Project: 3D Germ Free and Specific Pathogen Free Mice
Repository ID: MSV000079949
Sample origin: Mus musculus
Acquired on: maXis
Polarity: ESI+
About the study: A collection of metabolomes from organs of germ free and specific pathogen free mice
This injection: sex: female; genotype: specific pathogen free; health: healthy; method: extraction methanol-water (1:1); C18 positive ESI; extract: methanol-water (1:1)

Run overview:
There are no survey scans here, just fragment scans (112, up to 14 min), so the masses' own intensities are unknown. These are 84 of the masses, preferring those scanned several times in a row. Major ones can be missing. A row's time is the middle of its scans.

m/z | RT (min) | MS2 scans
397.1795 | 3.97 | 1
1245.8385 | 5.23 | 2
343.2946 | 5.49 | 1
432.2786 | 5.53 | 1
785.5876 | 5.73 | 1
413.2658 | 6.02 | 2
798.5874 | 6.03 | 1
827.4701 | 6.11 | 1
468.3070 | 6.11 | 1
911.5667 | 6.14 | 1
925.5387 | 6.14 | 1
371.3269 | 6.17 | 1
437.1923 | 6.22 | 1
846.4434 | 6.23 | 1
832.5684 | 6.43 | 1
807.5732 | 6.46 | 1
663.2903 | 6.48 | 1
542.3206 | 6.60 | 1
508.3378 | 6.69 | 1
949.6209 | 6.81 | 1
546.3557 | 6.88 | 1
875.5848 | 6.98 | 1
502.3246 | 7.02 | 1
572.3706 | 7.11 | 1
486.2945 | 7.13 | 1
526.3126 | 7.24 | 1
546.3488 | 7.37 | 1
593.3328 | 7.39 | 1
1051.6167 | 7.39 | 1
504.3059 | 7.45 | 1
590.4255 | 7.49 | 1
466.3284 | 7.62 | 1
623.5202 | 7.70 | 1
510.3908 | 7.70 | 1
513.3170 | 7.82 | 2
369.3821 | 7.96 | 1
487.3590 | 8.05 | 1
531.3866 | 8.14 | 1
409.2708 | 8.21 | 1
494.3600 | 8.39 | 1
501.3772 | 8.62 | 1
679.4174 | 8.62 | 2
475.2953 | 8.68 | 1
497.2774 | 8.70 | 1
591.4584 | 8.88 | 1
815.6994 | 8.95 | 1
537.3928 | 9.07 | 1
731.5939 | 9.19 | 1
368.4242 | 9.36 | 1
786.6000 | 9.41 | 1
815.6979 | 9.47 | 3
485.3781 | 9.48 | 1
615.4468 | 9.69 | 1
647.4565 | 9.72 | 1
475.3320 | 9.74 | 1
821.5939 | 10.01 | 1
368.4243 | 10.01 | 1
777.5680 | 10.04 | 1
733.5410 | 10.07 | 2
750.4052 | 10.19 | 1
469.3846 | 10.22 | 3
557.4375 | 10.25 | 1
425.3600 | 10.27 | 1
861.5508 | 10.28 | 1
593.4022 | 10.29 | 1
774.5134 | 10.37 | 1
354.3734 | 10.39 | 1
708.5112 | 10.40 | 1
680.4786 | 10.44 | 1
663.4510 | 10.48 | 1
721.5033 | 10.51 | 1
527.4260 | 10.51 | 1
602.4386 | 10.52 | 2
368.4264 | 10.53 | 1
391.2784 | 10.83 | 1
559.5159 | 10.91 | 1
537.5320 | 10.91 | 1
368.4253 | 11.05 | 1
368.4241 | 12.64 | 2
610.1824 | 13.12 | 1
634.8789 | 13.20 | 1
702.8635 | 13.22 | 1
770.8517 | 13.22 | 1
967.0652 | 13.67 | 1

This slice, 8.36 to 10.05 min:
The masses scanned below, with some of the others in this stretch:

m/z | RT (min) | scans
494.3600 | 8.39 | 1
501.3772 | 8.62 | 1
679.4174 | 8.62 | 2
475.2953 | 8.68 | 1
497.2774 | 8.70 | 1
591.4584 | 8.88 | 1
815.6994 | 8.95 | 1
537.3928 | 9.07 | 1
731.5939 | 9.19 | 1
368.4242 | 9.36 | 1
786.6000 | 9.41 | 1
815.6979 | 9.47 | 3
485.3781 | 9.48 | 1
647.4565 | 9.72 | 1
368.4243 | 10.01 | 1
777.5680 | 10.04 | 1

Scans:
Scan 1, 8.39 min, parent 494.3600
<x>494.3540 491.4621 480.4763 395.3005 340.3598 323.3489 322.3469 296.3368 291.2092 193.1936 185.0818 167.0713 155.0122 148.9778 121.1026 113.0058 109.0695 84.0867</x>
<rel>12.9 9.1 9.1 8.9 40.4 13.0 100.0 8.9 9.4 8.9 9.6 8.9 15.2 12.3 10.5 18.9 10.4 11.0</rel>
Tentatively the lipid LPE O-20:1 (C25H52NO6P, [M+H]+).

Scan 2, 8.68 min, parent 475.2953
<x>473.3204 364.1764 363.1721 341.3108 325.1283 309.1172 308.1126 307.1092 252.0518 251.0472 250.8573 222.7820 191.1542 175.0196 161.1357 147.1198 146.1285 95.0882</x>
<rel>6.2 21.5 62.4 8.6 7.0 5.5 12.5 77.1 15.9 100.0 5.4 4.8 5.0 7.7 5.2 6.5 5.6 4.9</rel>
Composition C28H44O4P+; not identified further. This scan alone may not settle the call. Estimated probability 0.91.
Chance of each structure for C28H43O4P [M+H]+: CC(C)(C)CC(C)(C)c1ccc(OP(=O)(O)Oc2ccc(C(C)(C)CC(C)(C)C)cc2)cc1: 0.24; bis(2,4-ditert-butylphenyl) hydrogen phosphate, CC(C)(C)c1ccc(OP(=O)(O)Oc2ccc(C(C)(C)C)cc2C(C)(C)C)c(C(C)(C)C)c1: 0.11; bis(4-tert-butylphenyl) 2-ethylhexyl phosphate, CCCCC(CC)COP(=O)(Oc1ccc(C(C)(C)C)cc1)Oc1ccc(C(C)(C)C)cc1: 0.05; something else: 0.60
Fragment ions: 251.0472 = C12H12O4P+; 307.1092 = C16H20O4P+; 363.1721 = C20H28O4P+

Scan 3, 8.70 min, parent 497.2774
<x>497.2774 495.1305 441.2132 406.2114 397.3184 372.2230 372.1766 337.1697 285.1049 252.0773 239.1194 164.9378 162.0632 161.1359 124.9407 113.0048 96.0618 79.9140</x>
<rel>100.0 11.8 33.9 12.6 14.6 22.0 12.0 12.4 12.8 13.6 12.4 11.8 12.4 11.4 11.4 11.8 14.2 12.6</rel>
Best ion formula, uncertain: C28H43NaO4P+. Another ion of the same compound would help confirm this.

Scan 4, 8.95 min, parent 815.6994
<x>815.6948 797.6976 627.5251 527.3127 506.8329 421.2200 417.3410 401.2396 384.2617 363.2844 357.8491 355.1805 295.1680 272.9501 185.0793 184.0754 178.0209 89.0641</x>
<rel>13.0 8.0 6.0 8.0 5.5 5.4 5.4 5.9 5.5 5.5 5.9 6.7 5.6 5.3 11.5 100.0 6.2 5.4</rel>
Likely the lipid SM 42:1;O2 (C47H95N2O6P, [M+H]+). Estimated probability 0.87.
Fragment ions: 184.0754 = C12H10NO+; 627.5251 = C36H72N2O4P+; 815.6948 = precursor

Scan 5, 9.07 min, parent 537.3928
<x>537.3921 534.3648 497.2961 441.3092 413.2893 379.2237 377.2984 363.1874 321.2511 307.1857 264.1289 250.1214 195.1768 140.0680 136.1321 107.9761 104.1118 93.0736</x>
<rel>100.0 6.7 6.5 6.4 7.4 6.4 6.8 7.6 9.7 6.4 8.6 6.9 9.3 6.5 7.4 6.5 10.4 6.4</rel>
Best ion formula, uncertain: C35H53O4+. This scan alone may not settle the call.

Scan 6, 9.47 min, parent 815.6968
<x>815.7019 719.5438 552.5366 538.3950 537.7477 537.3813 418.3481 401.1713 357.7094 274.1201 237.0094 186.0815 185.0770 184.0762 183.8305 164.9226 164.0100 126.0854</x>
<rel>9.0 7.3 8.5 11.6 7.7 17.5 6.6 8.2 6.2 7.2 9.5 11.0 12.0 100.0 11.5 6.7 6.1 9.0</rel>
Likely the lipid SM 42:1;O2 (C47H95N2O6P, [M+H]+). Estimated probability 0.75.
Fragment ions: 164.0100 = C4H7NO4P+; 184.0762 = C12H10NO+; 274.1201 = C12H21NO4P+; 418.3481 = C30H44N+; 552.5366 = C35H70NO3+; 815.7019 = precursor

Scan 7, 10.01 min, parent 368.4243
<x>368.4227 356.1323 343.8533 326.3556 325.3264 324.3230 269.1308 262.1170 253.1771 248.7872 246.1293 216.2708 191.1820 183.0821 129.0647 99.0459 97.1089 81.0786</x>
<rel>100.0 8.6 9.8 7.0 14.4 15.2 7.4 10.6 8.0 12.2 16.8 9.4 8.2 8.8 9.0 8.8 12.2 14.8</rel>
Best ion formula, uncertain: C25H54N+. This scan alone may not settle the call.

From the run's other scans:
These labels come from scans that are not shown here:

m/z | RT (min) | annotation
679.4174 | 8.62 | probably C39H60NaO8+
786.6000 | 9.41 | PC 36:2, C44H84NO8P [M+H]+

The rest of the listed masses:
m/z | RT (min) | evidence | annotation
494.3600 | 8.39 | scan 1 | tentatively LPE O-20:1, C25H52NO6P [M+H]+
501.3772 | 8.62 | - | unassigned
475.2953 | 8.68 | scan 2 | probably C28H44O4P+
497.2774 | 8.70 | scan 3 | tentatively C28H43NaO4P+
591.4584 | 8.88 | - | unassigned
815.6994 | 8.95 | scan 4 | likely SM 42:1;O2, C47H95N2O6P [M+H]+
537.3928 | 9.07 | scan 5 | tentatively C35H53O4+
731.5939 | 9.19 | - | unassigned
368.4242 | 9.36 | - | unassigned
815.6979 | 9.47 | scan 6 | likely SM 42:1;O2, C47H95N2O6P [M+H]+
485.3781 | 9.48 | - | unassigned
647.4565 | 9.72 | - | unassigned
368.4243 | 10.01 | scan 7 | tentatively C25H54N+
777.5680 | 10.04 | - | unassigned